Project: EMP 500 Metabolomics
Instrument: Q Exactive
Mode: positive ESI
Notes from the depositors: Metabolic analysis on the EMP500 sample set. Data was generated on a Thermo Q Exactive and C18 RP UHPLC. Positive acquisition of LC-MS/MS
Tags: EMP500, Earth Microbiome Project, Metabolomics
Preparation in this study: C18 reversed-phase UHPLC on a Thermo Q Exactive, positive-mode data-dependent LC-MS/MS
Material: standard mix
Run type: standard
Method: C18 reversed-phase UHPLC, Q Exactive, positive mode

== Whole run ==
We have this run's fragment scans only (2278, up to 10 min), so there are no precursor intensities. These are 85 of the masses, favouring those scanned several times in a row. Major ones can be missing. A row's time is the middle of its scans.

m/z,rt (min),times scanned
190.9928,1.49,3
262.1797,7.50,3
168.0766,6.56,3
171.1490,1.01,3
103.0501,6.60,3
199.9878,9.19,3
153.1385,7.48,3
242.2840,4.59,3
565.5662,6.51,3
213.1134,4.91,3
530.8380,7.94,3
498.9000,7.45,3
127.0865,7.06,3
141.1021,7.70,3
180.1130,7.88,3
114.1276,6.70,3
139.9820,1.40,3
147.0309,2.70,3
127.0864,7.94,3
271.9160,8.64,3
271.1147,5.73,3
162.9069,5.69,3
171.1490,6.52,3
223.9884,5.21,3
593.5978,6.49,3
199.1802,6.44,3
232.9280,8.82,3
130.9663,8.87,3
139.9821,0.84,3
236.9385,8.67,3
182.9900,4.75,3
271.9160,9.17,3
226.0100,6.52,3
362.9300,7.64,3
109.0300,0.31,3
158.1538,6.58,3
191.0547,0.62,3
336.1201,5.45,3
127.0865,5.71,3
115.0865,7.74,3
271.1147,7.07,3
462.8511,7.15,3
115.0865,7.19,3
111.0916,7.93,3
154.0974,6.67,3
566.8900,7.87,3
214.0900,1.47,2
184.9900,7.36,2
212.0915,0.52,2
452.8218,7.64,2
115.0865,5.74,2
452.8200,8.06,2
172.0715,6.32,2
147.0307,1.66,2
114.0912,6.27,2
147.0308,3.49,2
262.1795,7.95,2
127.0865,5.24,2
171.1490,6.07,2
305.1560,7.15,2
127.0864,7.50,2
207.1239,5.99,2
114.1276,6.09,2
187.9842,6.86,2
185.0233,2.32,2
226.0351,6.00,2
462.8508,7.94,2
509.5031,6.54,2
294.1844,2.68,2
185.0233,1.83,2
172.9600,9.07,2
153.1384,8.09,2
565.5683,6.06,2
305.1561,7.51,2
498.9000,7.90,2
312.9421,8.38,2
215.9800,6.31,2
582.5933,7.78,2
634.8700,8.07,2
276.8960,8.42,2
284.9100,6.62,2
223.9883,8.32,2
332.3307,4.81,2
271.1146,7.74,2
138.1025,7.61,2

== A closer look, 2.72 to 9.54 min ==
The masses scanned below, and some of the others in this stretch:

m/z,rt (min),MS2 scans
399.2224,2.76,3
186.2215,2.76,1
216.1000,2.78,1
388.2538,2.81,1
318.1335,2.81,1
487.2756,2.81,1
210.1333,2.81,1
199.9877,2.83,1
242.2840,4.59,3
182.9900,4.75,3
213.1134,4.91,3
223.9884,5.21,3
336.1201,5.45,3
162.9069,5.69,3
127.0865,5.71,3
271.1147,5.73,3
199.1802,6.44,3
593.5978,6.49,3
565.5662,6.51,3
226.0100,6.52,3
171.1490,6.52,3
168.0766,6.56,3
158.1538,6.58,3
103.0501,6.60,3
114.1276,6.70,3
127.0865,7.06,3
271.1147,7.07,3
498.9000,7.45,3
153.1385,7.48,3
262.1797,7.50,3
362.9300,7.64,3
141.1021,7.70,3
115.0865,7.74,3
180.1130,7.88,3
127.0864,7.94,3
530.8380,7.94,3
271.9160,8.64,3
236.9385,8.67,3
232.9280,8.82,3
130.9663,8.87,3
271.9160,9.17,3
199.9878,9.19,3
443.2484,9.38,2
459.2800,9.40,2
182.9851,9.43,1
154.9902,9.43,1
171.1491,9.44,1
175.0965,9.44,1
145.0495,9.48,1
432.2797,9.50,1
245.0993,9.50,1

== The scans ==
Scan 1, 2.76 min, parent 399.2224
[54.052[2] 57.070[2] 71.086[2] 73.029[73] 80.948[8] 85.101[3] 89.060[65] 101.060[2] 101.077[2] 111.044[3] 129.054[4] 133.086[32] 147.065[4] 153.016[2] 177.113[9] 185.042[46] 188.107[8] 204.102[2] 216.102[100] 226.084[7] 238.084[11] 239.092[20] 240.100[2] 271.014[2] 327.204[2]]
The ion is C17H35O10+. A better scan would help confirm this. Some main peaks are unassigned, so the spectrum may be mixed.

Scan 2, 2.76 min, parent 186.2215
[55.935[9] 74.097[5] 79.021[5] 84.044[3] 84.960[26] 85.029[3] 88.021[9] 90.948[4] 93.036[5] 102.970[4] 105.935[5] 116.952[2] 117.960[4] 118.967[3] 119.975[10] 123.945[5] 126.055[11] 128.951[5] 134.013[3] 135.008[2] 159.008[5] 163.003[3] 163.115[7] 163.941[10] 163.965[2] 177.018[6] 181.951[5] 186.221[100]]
The ion is C12H28N+. A better scan would help confirm this.

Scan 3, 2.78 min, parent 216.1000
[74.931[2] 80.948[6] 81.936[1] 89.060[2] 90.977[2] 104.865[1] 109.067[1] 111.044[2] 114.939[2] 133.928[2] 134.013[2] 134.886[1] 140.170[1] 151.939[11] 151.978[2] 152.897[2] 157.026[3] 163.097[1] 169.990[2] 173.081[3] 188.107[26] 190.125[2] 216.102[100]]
C13H14NO2+; most likely C13H13NO2 as [M+H]+. No structure assigned.
Annotated peaks:
111.044: C6H7O2+
188.107: C12H14NO+ (loss of CO)
216.102: C13H14NO2+ precursor

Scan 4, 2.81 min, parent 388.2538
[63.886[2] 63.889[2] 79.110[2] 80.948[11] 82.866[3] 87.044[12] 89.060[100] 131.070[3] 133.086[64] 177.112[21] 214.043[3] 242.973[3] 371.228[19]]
[M+NH4]+ of C16H34O9, probably Octaethylene glycol, OCCOCCOCCOCCOCCOCCOCCOCCO.
Annotated peaks:
87.044: C4H7O2+
89.060: C4H9O2+ (*CCOCCO)
133.086: C6H13O3+ (*CCOCCOCCO)
177.112: C8H17O4+ (*CCOCCOCCOCCO)
371.228: C16H35O9+ (loss of NH3)
Possible structures for C16H34O9 [M+NH4]+ (probability):
Octaethylene glycol, OCCOCCOCCOCCOCCOCCOCCOCCO (0.89)
not listed (0.11)

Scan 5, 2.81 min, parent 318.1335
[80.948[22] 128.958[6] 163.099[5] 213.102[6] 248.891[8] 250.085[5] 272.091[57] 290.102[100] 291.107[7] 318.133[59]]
C17H20NO5+; most likely C17H19NO5 as [M+H]+. No structure assigned.
Annotated peaks:
272.091: C15H14NO4+ (loss of C2H6O)
290.102: C15H16NO5+ (loss of C2H4)
318.133: C17H20NO5+ precursor

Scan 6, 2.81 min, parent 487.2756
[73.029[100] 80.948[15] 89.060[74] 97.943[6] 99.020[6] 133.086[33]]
By mass alone: 133.086 C6H13O3+, 89.060 C4H9O2+, 73.029 C3H5O2+. Often a marker: 133.086 (polyethylene glycol unit), 89.060 (polyethylene glycol unit); isomers are possible.

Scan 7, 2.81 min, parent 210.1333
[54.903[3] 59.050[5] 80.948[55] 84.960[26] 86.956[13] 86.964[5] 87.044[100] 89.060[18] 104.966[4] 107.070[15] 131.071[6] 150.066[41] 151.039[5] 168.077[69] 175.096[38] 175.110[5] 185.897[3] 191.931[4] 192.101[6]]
C8H20NO5+; most likely C8H16O5 as [M+NH4]+. No structure assigned. Some main peaks are unassigned, so the spectrum may be mixed.

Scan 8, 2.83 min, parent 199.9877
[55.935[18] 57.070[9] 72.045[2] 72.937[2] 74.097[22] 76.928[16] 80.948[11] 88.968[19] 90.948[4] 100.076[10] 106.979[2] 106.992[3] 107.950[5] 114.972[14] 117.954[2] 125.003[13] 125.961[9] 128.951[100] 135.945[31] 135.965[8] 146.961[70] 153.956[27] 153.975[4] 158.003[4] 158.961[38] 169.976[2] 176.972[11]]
Likely inorganic or metal-containing ion.

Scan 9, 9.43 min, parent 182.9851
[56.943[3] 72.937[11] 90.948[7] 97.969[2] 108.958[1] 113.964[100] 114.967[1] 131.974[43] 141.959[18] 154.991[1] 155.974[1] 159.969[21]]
Likely inorganic or metal-containing ion.

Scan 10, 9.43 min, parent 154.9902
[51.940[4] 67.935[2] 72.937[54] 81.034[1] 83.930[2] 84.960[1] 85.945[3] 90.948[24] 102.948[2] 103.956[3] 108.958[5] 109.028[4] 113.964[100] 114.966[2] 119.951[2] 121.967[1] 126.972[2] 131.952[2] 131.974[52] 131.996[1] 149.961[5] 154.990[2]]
Likely inorganic or metal-containing ion.

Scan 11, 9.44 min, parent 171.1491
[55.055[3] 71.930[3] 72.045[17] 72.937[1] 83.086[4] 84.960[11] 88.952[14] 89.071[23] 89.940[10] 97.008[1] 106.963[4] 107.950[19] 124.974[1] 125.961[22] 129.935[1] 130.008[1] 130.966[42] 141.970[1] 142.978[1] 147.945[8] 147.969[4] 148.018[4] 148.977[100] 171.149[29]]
Tentative composition C9H19N2O+. Some main peaks are unassigned, so the spectrum may be mixed.

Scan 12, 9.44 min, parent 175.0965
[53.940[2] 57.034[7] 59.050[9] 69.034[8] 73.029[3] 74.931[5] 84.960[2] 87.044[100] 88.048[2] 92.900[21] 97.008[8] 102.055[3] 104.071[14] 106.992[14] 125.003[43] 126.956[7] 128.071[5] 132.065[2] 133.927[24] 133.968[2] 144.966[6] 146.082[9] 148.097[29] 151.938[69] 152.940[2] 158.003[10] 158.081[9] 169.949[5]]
C8H15O4+; most likely C8H14O4 as [M+H]+. No structure assigned. Some main peaks are unassigned, so the spectrum may be mixed.

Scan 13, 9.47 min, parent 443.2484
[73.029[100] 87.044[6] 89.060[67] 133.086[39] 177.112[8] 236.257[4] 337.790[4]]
C19H39O11+; most likely C19H38O11 as [M+H]+. No structure assigned.
Annotated peaks:
73.029: C3H5O2+
87.044: C4H7O2+
89.060: C4H9O2+
133.086: C6H13O3+
177.112: C8H17O4+
Possible structures for C19H38O11 [M+H]+ (probability):
O=COCCOCCOCCOCCOCCOCCOCCOCCOCCO (in silico) (0.17)
O=C(O)CCOCCOCCOCCOCCOCCOCCOCCOCCO (0.05)
not listed (0.78)

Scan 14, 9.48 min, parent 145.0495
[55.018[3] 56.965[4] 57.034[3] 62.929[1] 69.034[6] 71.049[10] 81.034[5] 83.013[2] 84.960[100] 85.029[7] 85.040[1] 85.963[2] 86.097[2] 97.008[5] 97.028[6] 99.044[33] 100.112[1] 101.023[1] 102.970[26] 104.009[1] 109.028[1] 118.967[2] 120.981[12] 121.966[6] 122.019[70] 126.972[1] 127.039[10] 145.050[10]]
Tentative composition C6H9O4+. Some main peaks are unassigned, so the spectrum may be mixed.

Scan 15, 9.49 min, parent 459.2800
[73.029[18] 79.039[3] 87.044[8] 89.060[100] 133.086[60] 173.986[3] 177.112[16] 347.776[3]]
Likely decaethylene glycol, OCCOCCOCCOCCOCCOCCOCCOCCOCCOCCO or a close isomer (C20H42O11, [M+H]+).
Annotated peaks:
73.029: C3H5O2+
87.044: C4H7O2+
89.060: C4H9O2+
133.086: C6H13O3+
177.112: C8H17O4+
Possible structures for C20H42O11 [M+H]+ (probability):
decaethylene glycol, OCCOCCOCCOCCOCCOCCOCCOCCOCCOCCO (0.46)
not listed (0.54)

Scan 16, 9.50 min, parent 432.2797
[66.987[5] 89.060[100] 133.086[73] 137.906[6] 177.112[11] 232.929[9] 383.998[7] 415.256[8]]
[M+NH4]+ of C18H38O10, probably Nonaethylene glycol, OCCOCCOCCOCCOCCOCCOCCOCCOCCO. Class: Organooxygen compounds.
Annotated peaks:
89.060: C4H9O2+ (*CCOCCO)
133.086: C6H13O3+ (*CCOCCOCCO)
177.112: C8H17O4+ (*CCOCCOCCOCCO)
Possible structures for C18H38O10 [M+NH4]+ (probability):
Nonaethylene glycol, OCCOCCOCCOCCOCCOCCOCCOCCOCCO (0.86)
not listed (0.14)

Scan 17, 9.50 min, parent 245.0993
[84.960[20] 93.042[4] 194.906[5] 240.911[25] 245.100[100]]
Likely inorganic or metal-containing ion. A better scan would help confirm this.

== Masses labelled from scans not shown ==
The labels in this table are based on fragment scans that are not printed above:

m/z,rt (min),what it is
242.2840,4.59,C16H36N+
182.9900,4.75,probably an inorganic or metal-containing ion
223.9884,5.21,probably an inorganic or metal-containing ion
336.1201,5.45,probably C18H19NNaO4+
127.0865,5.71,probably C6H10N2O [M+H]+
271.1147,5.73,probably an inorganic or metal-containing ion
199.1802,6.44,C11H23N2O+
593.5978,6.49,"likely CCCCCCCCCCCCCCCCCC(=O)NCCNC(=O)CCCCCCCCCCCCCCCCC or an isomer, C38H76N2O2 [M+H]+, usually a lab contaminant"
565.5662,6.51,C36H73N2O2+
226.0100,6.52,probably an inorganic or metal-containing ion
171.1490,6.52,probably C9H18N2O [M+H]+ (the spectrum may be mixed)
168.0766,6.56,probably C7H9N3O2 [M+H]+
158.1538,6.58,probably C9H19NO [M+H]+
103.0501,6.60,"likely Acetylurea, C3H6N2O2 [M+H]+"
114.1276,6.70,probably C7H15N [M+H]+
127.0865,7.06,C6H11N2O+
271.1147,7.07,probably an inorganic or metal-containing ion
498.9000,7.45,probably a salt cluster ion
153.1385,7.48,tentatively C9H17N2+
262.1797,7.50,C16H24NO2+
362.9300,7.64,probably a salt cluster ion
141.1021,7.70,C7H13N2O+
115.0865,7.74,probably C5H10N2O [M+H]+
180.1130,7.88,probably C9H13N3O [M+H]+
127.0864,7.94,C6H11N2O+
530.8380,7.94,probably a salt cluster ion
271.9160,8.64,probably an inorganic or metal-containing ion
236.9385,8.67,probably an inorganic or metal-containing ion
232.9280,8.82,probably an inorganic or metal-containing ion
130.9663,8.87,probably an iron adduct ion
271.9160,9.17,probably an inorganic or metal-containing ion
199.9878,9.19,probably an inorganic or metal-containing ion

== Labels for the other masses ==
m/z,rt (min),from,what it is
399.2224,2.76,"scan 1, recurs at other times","probably C17H35O10+ (the spectrum may be mixed) (perhaps background, or a peak's tail)"
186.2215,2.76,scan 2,probably C12H28N+
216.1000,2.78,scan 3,probably C13H13NO2 [M+H]+
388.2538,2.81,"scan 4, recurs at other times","likely Octaethylene glycol, C16H34O9 [M+NH4]+, usually a lab contaminant (perhaps background, or a peak's tail)"
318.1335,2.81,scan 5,probably C17H19NO5 [M+H]+
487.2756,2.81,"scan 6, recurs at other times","unknown (perhaps background, or a peak's tail)"
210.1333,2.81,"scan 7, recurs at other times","probably C8H16O5 [M+NH4]+ (the spectrum may be mixed) (perhaps background, or a peak's tail)"
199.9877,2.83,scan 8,probably an inorganic or metal-containing ion
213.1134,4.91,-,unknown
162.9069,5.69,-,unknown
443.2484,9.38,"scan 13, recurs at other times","probably C19H38O11 [M+H]+ (perhaps background, or a peak's tail)"
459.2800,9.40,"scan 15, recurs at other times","likely decaethylene glycol or an isomer, C20H42O11 [M+H]+, usually a lab contaminant (perhaps background, or a peak's tail)"
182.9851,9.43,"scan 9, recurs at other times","probably an inorganic or metal-containing ion (perhaps background, or a peak's tail)"
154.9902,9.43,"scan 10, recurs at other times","probably an inorganic or metal-containing ion (perhaps background, or a peak's tail)"
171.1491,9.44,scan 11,tentatively C9H19N2O+ (the spectrum may be mixed)
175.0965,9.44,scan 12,probably C8H14O4 [M+H]+ (the spectrum may be mixed)
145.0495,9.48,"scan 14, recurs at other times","tentatively C6H9O4+ (the spectrum may be mixed) (perhaps background, or a peak's tail)"
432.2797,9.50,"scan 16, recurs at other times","likely Nonaethylene glycol, C18H38O10 [M+NH4]+, usually a lab contaminant (perhaps background, or a peak's tail)"
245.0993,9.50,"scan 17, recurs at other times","probably an inorganic or metal-containing ion (perhaps background, or a peak's tail)"